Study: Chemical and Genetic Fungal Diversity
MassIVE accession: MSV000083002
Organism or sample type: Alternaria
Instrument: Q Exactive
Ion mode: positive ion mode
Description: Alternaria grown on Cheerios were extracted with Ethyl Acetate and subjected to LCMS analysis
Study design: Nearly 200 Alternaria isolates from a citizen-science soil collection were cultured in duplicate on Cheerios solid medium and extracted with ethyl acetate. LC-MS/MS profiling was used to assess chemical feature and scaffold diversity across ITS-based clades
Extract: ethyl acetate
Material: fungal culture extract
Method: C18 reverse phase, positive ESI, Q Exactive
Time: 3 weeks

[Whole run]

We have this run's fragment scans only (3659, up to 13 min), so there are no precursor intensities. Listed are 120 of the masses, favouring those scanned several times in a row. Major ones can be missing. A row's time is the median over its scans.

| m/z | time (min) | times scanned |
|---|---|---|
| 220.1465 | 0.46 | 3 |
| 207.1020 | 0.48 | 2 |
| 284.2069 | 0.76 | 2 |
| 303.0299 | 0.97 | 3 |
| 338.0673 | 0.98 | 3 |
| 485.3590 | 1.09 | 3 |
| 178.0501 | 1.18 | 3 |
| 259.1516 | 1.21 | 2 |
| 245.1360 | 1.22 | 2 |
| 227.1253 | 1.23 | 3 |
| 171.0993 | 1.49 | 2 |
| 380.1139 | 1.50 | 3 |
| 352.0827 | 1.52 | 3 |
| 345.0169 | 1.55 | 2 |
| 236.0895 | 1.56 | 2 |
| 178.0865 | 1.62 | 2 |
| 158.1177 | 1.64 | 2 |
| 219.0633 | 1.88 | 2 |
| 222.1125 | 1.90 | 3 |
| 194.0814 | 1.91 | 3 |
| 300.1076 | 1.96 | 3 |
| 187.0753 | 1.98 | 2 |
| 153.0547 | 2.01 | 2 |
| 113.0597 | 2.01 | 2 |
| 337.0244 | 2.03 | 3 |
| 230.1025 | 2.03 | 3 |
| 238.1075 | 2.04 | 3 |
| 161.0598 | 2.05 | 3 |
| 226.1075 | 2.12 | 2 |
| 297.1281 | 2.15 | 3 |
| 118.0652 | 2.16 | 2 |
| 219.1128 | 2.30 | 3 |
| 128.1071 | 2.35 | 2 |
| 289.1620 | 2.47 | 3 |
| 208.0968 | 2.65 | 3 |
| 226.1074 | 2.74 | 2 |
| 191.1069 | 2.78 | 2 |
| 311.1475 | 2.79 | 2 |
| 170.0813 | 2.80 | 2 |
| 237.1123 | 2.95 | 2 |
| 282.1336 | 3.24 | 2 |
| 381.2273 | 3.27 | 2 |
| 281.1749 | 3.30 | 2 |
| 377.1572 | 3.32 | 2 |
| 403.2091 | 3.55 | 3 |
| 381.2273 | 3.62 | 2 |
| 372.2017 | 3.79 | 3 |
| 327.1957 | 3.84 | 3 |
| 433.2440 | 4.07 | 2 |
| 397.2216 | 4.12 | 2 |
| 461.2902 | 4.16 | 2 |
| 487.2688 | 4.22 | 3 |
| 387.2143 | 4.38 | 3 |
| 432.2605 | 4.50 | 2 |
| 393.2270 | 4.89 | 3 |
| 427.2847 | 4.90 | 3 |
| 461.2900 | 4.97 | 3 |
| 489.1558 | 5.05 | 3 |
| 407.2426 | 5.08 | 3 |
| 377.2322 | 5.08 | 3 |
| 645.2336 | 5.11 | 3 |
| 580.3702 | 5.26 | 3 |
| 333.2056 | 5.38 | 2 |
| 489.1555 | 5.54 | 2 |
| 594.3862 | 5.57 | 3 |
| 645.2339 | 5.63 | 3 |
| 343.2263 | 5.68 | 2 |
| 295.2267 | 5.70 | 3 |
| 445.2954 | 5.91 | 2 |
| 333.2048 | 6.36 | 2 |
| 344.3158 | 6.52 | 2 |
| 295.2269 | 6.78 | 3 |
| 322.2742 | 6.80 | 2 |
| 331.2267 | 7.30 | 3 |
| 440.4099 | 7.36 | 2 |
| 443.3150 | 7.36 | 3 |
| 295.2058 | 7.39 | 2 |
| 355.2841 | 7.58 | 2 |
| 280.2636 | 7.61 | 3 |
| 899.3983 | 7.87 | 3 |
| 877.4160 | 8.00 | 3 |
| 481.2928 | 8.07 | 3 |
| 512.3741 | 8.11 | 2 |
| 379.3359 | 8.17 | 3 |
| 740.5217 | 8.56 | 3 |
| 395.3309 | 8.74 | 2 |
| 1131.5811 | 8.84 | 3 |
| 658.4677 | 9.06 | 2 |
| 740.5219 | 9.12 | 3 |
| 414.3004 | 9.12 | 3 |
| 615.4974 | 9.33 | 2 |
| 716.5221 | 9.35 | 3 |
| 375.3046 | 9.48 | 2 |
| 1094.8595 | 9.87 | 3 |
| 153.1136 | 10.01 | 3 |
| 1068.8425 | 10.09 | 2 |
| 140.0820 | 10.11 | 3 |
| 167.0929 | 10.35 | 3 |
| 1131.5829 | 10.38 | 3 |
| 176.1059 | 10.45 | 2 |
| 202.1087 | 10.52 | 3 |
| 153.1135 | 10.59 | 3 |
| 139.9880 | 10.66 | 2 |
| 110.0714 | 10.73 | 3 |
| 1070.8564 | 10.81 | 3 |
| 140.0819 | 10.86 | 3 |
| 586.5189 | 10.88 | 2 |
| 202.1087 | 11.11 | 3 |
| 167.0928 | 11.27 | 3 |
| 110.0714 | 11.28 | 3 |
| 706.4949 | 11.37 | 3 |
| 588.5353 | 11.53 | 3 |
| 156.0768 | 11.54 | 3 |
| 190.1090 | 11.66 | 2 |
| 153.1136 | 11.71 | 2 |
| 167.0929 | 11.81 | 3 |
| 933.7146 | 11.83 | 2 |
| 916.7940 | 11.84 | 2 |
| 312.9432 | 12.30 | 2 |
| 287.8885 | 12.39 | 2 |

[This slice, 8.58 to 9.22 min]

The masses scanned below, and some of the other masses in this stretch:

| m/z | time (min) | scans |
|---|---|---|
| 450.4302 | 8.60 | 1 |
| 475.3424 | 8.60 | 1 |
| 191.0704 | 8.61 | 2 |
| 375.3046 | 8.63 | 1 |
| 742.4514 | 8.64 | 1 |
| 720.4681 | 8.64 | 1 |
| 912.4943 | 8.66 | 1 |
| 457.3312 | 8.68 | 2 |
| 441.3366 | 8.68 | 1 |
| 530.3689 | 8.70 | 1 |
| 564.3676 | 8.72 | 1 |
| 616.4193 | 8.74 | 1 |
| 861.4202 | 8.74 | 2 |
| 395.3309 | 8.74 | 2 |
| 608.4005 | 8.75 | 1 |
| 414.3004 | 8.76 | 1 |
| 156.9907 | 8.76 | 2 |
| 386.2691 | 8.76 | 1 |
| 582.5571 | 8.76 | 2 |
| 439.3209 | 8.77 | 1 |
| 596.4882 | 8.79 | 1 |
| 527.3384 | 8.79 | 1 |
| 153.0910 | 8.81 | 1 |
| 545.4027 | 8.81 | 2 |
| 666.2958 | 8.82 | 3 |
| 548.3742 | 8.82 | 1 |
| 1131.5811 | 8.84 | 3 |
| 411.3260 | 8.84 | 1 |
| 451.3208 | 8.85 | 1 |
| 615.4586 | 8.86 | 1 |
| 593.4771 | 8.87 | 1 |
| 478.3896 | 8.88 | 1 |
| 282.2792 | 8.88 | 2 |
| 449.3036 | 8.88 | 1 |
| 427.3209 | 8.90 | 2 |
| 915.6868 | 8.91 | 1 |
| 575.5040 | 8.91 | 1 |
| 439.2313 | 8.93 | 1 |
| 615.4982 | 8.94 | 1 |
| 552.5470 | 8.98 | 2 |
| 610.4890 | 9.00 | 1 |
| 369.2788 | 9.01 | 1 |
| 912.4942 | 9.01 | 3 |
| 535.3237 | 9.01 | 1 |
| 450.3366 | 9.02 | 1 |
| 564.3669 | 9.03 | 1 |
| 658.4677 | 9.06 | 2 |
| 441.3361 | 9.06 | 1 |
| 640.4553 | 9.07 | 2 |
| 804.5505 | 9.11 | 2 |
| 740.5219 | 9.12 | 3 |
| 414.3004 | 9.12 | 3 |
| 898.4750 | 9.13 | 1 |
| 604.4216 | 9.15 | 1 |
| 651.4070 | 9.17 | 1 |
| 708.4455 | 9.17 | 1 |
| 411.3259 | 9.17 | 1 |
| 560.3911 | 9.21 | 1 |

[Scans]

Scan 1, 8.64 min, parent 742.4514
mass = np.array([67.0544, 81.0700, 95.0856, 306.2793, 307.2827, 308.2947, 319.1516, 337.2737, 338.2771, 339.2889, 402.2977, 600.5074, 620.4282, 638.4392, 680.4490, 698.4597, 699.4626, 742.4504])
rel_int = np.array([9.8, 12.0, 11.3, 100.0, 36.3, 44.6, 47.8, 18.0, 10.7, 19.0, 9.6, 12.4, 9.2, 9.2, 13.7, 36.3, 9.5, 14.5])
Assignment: Tentative composition C40H65NNaO10+. Another ion of the same compound would help confirm this.
Fragment ions:
- 67.0544 C5H7+
- 81.0700 C6H9+
- 95.0856 C7H11+
- 306.2793 C20H36NO+
- 308.2947 C20H38NO+
- 319.1516 C16H24NaO5+
- 337.2737 C21H37O3+
- 339.2889 C21H39O3+
- 402.2977 C23H41NNaO3+
- 620.4282 C37H59NNaO5+
- 638.4392 C37H61NNaO6+
- 680.4490 C39H63NNaO7+ (loss of CH2O3)
- 698.4597 C39H65NNaO8+ (loss of CO2)
- 742.4504 precursor

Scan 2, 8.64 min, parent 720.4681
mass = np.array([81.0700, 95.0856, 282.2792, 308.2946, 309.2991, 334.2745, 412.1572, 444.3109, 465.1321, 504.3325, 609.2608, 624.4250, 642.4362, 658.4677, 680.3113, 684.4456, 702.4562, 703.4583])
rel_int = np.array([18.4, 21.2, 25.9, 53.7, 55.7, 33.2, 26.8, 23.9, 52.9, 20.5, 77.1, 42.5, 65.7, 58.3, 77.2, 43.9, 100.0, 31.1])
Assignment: Tentative composition C40H66NO10+.
Fragment ions:
- 81.0700 C6H9+
- 95.0856 C7H11+
- 282.2792 C18H36NO+
- 308.2946 C20H38NO+
- 334.2745 C21H36NO2+
- 444.3109 C27H42NO4+
- 504.3325 C29H46NO6+
- 624.4250 C38H58NO6+
- 642.4362 C38H60NO7+ (loss of C2H6O3)
- 658.4677 C39H64NO7+ (loss of CH2O3)
- 684.4456 C40H62NO8+ (loss of 2 H2O)
- 702.4562 C40H64NO9+ (loss of H2O)

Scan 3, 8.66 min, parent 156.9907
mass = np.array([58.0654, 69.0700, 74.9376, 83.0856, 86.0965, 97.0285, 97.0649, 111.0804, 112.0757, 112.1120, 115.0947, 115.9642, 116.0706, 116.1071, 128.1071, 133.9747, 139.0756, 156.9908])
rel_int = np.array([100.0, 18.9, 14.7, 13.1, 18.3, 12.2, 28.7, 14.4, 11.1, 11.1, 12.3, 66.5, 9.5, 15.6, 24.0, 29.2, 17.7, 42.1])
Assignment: Unknown.

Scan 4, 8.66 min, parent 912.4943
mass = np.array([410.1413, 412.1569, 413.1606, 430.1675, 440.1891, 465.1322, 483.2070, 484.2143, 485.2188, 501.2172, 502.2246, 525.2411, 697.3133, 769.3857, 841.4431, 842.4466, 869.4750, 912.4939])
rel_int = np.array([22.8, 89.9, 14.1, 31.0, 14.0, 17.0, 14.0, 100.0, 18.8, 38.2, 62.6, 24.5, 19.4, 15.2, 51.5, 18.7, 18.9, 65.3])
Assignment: Not annotated.

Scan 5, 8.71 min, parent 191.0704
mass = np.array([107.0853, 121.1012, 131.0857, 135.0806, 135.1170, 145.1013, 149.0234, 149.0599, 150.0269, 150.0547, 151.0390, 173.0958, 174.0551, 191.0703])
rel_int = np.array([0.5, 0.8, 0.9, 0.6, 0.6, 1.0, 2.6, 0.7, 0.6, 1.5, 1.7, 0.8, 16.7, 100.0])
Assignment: Likely calcium adduct ion: CaC5H15N2O3+.

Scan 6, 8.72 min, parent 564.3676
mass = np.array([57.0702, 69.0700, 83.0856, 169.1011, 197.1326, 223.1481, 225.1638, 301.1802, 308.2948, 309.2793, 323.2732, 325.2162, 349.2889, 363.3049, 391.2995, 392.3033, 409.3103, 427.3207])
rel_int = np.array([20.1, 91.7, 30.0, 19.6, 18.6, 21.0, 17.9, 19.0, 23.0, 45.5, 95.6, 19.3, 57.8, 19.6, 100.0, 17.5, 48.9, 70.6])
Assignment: By mass alone: 169.1011 C13H13+, 83.0856 C6H11+, 69.0700 C5H9+, 57.0702 C4H9+. Tentative formulas, best first: C35H50NO5+, score 0.43.

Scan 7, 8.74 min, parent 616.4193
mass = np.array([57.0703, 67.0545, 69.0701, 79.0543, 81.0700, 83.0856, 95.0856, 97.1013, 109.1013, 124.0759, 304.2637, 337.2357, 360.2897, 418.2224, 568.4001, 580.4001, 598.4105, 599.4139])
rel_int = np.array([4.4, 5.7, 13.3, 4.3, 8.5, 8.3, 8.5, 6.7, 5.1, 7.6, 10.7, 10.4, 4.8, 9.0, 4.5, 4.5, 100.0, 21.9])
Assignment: Neutral losses: H2O to 598.4105. Tentative formulas, best first: C36H58NO7+, score 0.86. Assuming C36H58NO7+: assigned ions: 598.4105 C36H56NO6+, 580.4001 C36H54NO5+, 568.4001 C35H54NO5+, 418.2224 C23H32NO6+, 360.2897 C23H38NO2+, 304.2637 C20H34NO+, 124.0759 C7H10NO+, 109.1013 C8H13+, 97.1013 C7H13+, 95.0856 C7H11+, 83.0856 C6H11+, 81.0700 C6H9+, 79.0543 C6H7+, 69.0701 C5H9+, 67.0545 C5H7+, 57.0703 C4H9+.

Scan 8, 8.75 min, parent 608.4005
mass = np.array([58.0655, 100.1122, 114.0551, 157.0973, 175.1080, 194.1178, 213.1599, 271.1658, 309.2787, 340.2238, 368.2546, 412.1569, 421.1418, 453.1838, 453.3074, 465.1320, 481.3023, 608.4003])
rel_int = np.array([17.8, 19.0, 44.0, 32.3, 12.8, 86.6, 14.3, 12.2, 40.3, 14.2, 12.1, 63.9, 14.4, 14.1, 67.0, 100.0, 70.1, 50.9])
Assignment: C31H54N5O7+; most likely C31H53N5O7 as [M+H]+. No structure assigned.
Candidates for C31H53N5O7 [M+H]+, with the chance of each:
- CCC(C)C1NC(=O)C2CCCN2C(=O)C(C(C)CC)OC(=O)CCNC(=O)C(C)N(C)C(=O)C(C(C)CC)N(C)C1=O: 10%
- CCC(C)C1N=C(O)C2CCCN2C(=O)C(CC(C)C)OC(=O)CCN=C(O)C(C)N(C)C(=O)C(C(C)CC)N(C)C1=O: 5%
- none of these: 85%
Fragment ions:
- 58.0655 C3H8N+
- 100.1122 C6H14N+
- 114.0551 C5H8NO2+
- 157.0973 C7H13N2O2+
- 175.1080 C7H15N2O3+
- 194.1178 C11H16NO2+
- 213.1599 C11H21N2O2+
- 271.1658 C13H23N2O4+
- 309.2787 C20H37O2+
- 340.2238 C17H30N3O4+
- 368.2546 C19H34N3O4+
- 453.3074 C23H41N4O5+
- 481.3023 C24H41N4O6+
- 608.4003 precursor

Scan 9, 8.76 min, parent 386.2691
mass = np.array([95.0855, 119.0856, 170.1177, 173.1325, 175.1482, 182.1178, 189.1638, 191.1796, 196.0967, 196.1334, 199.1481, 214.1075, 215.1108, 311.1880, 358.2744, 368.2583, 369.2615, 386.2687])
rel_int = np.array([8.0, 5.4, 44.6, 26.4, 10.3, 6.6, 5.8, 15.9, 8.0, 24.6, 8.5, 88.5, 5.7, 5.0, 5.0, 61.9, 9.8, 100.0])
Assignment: C24H36NO3+; most likely C24H35NO3 as [M+H]+. No structure assigned.
Fragment ions:
- 95.0855 C7H11+
- 119.0856 C9H11+
- 170.1177 C9H16NO2+
- 173.1325 C13H17+
- 175.1482 C13H19+
- 182.1178 C10H16NO2+
- 189.1638 C14H21+
- 191.1796 C14H23+
- 196.0967 C10H14NO3+
- 196.1334 C11H18NO2+
- 199.1481 C15H19+
- 358.2744 C23H36NO2+ (loss of CO)
- 368.2583 C24H34NO2+ (loss of H2O)
- 386.2687 precursor

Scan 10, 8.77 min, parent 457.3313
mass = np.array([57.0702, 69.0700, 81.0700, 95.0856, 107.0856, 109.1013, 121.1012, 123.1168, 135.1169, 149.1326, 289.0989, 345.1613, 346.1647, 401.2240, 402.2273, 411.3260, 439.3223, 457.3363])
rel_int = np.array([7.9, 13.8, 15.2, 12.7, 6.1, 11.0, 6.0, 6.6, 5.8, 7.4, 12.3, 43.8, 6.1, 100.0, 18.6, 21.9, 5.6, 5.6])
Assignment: Tentative composition C29H45O4+. Some main peaks are unassigned, so the spectrum may be mixed.

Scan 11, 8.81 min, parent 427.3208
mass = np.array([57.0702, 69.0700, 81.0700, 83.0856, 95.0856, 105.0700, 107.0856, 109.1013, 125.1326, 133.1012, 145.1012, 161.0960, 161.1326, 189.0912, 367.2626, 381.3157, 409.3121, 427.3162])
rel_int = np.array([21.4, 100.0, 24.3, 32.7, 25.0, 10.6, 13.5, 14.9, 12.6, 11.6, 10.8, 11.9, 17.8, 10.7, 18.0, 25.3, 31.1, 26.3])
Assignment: C28H43O3+; most likely C28H42O3 as [M+H]+. No structure assigned.
Candidates for C28H42O3 [M+H]+, with the chance of each:
- 5,8-Epidioxyergosta-6,9(11),22-trien-3-ol, CC(C)C(C)C=CC(C)C1CCC2C34C=CC5(CC(O)CCC5(C)C3=CCC12C)OO4: 7%
- CC(C)C(C)C=CC(C)C1CCC2C3C(=O)C4OC45CC(O)CCC5(C)C3=CCC12C: 6%
- none of these: 87%
Fragment ions:
- 57.0702 C4H9+
- 69.0700 C5H9+
- 81.0700 C6H9+
- 83.0856 C6H11+
- 95.0856 C7H11+
- 105.0700 C8H9+
- 107.0856 C8H11+
- 109.1013 C8H13+
- 125.1326 C9H17+
- 133.1012 C10H13+
- 145.1012 C11H13+
- 161.0960 C11H13O+
- 161.1326 C12H17+
- 189.0912 C12H13O2+
- 367.2626 C25H35O2+ (loss of C3H8O)
- 381.3157 C27H41O+ (loss of CH2O2)
- 427.3162 precursor

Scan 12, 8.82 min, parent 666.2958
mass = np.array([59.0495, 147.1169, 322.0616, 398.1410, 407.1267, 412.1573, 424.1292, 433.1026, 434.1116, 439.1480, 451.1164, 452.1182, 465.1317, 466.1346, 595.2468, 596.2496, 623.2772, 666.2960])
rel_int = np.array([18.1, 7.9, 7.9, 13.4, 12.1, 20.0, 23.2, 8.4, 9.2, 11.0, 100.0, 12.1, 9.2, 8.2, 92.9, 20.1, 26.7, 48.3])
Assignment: By mass alone: 147.1169 C11H15+, 59.0495 C3H7O+.

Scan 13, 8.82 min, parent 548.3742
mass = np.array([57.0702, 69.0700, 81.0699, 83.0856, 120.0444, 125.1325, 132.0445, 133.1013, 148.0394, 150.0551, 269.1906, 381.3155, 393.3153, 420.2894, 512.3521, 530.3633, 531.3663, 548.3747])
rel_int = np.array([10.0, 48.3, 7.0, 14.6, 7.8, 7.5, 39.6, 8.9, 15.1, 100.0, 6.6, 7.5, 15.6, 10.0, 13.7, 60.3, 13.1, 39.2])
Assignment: Tentative composition C35H50NO4+.
Fragment ions:
- 57.0702 C4H9+
- 69.0700 C5H9+
- 81.0699 C6H9+
- 83.0856 C6H11+
- 120.0444 C7H6NO+
- 125.1325 C9H17+
- 132.0445 C8H6NO+
- 133.1013 C10H13+
- 148.0394 C8H6NO2+
- 150.0551 C8H8NO2+
- 269.1906 C19H25O+
- 381.3155 C27H41O+
- 393.3153 C28H41O+
- 420.2894 C28H38NO2+
- 512.3521 C35H46NO2+ (loss of 2 H2O)
- 530.3633 C35H48NO3+ (loss of H2O)
- 548.3747 precursor

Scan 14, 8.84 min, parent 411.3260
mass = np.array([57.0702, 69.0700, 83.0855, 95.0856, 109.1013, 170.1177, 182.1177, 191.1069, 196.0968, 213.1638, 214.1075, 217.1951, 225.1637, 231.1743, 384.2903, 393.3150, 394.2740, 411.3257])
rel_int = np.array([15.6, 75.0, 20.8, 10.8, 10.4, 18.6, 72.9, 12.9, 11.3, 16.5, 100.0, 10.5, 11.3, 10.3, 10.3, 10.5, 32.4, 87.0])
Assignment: The ion is C28H43O2+. A better scan would help confirm this.

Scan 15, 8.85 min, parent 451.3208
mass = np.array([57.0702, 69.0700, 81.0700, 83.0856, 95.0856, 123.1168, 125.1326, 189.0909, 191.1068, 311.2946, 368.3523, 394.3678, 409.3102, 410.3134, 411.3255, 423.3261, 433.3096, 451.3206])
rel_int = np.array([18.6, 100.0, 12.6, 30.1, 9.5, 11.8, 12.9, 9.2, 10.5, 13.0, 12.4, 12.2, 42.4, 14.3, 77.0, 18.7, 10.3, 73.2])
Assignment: The ion is C30H43O3+.
Fragment ions:
- 57.0702 C4H9+
- 69.0700 C5H9+
- 81.0700 C6H9+
- 83.0856 C6H11+
- 95.0856 C7H11+
- 123.1168 C9H15+
- 125.1326 C9H17+
- 189.0909 C12H13O2+
- 191.1068 C12H15O2+
- 409.3102 C28H41O2+ (loss of C2H2O)
- 423.3261 C29H43O2+ (loss of CO)
- 433.3096 C30H41O2+ (loss of H2O)
- 451.3206 precursor

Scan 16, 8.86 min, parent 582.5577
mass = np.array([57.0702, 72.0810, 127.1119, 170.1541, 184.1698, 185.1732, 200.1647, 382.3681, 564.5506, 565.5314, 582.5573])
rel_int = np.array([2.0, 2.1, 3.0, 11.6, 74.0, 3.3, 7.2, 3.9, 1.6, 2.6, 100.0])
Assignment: Tentative composition C35H72N3O3+. A better scan would help confirm this.
Fragment ions:
- 127.1119 C8H15O+
- 170.1541 C10H20NO+
- 184.1698 C11H22NO+
- 200.1647 C11H22NO2+
- 382.3681 C24H48NO2+
- 582.5573 precursor

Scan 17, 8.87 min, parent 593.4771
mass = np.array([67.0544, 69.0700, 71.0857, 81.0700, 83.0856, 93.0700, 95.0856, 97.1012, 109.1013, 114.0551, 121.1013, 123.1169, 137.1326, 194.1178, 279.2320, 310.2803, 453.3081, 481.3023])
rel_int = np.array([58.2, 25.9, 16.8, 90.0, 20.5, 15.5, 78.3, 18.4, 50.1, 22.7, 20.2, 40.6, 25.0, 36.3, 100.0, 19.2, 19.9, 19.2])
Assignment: The ion is C36H65O6+.
Fragment ions:
- 67.0544 C5H7+
- 69.0700 C5H9+
- 71.0857 C5H11+
- 81.0700 C6H9+
- 83.0856 C6H11+
- 93.0700 C7H9+
- 95.0856 C7H11+
- 97.1012 C7H13+
- 109.1013 C8H13+
- 121.1013 C9H13+
- 123.1169 C9H15+
- 137.1326 C10H17+
- 279.2320 C18H31O2+

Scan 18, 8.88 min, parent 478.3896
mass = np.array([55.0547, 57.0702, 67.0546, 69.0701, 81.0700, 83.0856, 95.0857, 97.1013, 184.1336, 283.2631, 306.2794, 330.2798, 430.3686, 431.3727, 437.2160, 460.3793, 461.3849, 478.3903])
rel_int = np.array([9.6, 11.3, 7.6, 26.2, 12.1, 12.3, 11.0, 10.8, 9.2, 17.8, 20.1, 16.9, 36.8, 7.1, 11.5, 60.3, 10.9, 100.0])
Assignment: The ion is C29H52NO4+. A better scan would help confirm this.
Fragment ions:
- 55.0547 C4H7+
- 57.0702 C4H9+
- 67.0546 C5H7+
- 69.0701 C5H9+
- 81.0700 C6H9+
- 83.0856 C6H11+
- 95.0857 C7H11+
- 97.1013 C7H13+
- 184.1336 C10H18NO2+
- 283.2631 C18H35O2+
- 306.2794 C20H36NO+
- 330.2798 C22H36NO+
- 430.3686 C28H48NO2+ (loss of CH4O2)
- 460.3793 C29H50NO3+ (loss of H2O)
- 478.3903 precursor

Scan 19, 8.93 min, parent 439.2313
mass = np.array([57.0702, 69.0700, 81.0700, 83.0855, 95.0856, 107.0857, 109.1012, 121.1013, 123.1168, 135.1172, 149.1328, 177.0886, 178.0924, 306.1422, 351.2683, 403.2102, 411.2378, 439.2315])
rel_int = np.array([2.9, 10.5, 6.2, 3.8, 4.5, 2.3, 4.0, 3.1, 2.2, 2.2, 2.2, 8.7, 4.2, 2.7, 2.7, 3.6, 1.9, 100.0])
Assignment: C22H32N4NaO4+; most likely C22H32N4O4 as [M+Na]+. No structure assigned. Another ion of the same compound would help confirm this.
Fragment ions:
- 57.0702 C4H9+
- 69.0700 C5H9+
- 81.0700 C6H9+
- 83.0855 C6H11+
- 95.0856 C7H11+
- 107.0857 C8H11+
- 109.1012 C8H13+
- 121.1013 C9H13+
- 123.1168 C9H15+
- 135.1172 C10H15+
- 149.1328 C11H17+
- 177.0886 C9H14NaO2+
- 306.1422 C13H21N3NaO4+
- 411.2378 C21H32N4NaO3+ (loss of CO)
- 439.2315 precursor

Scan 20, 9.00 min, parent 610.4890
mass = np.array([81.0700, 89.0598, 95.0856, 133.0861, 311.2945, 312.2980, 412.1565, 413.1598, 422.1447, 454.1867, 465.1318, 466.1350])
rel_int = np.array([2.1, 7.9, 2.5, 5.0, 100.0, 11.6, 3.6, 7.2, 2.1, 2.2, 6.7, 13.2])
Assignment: C32H68NO9+; most likely C32H64O9 as [M+NH4]+. No structure assigned.
Candidates for C32H64O9 [M+NH4]+, with the chance of each:
- CCCCCCCCCCCCCCCCCC(=O)OCCOCCOCCOCCOCCOCCOCCO: 49%
- none of these: 51%
Fragment ions:
- 311.2945 C20H39O2+

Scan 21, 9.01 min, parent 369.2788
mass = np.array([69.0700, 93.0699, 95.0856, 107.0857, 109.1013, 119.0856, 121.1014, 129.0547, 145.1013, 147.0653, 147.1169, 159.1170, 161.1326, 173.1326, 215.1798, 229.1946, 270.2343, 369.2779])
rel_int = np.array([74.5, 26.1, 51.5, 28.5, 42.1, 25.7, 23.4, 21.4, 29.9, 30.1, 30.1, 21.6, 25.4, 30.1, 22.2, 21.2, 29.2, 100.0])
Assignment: The ion is C25H37O2+. Class: Prenol lipids.
Fragment ions:
- 69.0700 C5H9+
- 93.0699 C7H9+
- 95.0856 C7H11+
- 107.0857 C8H11+
- 109.1013 C8H13+
- 119.0856 C9H11+
- 121.1014 C9H13+
- 145.1013 C11H13+
- 147.1169 C11H15+
- 159.1170 C12H15+
- 161.1326 C12H17+
- 173.1326 C13H17+
- 215.1798 C16H23+
- 229.1946 C17H25+
- 270.2343 C20H30+•
- 369.2779 precursor

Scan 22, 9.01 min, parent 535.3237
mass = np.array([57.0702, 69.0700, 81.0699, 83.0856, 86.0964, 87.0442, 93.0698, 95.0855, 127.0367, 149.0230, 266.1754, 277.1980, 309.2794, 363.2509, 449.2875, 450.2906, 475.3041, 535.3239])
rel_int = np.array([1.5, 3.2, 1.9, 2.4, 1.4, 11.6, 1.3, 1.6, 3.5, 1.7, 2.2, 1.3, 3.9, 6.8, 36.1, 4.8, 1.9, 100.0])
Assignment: By mass alone: 87.0442 C4H7O2+, 83.0856 C6H11+, 81.0699 C6H9+, 69.0700 C5H9+.

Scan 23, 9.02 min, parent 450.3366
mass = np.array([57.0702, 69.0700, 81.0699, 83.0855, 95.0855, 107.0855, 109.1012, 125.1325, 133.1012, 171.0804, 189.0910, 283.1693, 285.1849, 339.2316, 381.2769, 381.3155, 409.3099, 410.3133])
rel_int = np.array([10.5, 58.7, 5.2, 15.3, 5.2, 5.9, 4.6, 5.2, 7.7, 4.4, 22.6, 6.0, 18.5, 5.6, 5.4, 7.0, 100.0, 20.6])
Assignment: Tentative formulas, best first: C30H44NO2+, score 0.77. Assuming C30H44NO2+: fragments: 409.3099 C28H41O2+, 381.3155 C27H41O+, 339.2316 C23H31O2+, 285.1849 C19H25O2+, 283.1693 C19H23O2+, 189.0910 C12H13O2+, 171.0804 C12H11O+, 133.1012 C10H13+, 125.1325 C9H17+, 109.1012 C8H13+, 107.0855 C8H11+, 95.0855 C7H11+, 83.0855 C6H11+, 81.0699 C6H9+, 69.0700 C5H9+, 57.0702 C4H9+.

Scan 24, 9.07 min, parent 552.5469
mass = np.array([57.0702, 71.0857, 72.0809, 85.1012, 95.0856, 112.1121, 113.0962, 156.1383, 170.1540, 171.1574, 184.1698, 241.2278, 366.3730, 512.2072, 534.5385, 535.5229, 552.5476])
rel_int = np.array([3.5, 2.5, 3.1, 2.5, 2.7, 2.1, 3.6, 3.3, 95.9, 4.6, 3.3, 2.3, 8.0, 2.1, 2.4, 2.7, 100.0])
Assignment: C34H70N3O2+; most likely C34H69N3O2 as [M+H]+. No structure assigned.
Candidates for C34H69N3O2 [M+H]+, with the chance of each:
- CCCCCCCCCCCCCCCCCCCC(=O)NCCCCNCCCNC(=O)CCCCCC (in silico): 12%
- none of these: 88%
Fragment ions:
- 170.1540 C10H20NO+
- 366.3730 C24H48NO+
- 552.5476 precursor

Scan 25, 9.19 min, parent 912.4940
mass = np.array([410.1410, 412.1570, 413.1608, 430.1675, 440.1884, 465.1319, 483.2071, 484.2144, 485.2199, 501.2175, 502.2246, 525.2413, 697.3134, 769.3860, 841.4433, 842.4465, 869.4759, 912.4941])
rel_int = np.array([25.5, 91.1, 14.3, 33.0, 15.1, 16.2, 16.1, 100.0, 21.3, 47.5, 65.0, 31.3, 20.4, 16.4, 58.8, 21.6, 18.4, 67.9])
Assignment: Unassigned.

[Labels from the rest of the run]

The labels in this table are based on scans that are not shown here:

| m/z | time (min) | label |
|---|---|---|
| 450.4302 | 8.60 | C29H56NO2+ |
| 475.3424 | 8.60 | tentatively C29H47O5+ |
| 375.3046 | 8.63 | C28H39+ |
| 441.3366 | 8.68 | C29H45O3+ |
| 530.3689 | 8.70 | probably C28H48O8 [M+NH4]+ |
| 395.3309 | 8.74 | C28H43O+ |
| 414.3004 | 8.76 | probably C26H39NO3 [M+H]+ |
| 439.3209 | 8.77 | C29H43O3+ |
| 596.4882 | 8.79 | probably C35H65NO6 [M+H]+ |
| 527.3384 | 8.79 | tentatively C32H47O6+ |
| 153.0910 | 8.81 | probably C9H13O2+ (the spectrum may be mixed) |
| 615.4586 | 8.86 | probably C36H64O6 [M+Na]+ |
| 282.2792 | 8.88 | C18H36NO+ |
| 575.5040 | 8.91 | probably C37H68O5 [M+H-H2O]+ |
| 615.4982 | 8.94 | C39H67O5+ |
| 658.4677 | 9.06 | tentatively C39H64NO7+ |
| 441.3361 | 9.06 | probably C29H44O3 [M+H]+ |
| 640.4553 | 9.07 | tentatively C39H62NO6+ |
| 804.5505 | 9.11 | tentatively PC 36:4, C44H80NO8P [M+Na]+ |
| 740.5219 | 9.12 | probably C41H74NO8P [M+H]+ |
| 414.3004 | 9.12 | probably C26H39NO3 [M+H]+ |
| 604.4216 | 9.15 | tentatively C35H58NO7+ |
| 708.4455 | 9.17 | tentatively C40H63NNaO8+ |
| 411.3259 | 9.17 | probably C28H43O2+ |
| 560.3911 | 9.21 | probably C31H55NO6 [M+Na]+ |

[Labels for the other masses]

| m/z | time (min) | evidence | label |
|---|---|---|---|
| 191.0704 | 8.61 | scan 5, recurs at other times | probably a calcium adduct ion (perhaps background, or a peak's tail) |
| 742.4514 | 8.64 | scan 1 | tentatively C40H65NNaO10+ |
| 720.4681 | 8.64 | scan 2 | tentatively C40H66NO10+ |
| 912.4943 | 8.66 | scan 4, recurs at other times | unknown (perhaps background, or a peak's tail) |
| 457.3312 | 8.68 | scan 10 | tentatively C29H45O4+ (the spectrum may be mixed) |
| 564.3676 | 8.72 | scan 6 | unknown |
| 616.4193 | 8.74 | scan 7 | unknown |
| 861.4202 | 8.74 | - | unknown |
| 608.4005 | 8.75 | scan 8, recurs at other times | probably C31H53N5O7 [M+H]+ (perhaps background, or a peak's tail) |
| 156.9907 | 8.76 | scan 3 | unknown |
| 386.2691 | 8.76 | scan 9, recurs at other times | probably C24H35NO3 [M+H]+ (perhaps background, or a peak's tail) |
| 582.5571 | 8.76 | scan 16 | tentatively C35H72N3O3+ |
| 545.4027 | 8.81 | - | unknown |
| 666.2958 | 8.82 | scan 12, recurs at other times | unknown (perhaps background, or a peak's tail) |
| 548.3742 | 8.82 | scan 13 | tentatively C35H50NO4+ |
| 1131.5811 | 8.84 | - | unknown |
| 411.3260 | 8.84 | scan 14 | probably C28H43O2+ |
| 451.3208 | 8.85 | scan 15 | C30H43O3+ |
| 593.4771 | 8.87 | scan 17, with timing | probably [M+H]+ of the molecule that gives 615.4586 (C36H64O6) |
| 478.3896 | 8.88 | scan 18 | probably C29H52NO4+ |
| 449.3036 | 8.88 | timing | probably [M+Na]+ of the molecule that gives 427.3209 (C28H42O3) |
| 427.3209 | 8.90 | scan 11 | probably C28H42O3 [M+H]+ |
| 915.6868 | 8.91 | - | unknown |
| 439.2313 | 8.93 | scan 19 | probably C22H32N4O4 [M+Na]+ |
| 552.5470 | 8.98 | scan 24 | probably C34H69N3O2 [M+H]+ |
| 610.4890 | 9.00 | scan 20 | probably C32H64O9 [M+NH4]+ |
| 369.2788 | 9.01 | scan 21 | C25H37O2+ |
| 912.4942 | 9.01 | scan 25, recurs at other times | unknown (perhaps background, or a peak's tail) |
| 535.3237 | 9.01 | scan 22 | unknown |
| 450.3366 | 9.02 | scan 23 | unknown |
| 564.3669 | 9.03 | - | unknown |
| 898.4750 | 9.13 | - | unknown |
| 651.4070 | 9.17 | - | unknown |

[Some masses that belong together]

- At 8.86 min, 2 masses probably come from one molecule, C36H64O6: 615.4586 [M+Na]+ and 593.4771 [M+H]+.
- At 8.90 min, 2 masses probably come from one molecule, C28H42O3: 427.3209 [M+H]+ and 449.3036 [M+Na]+.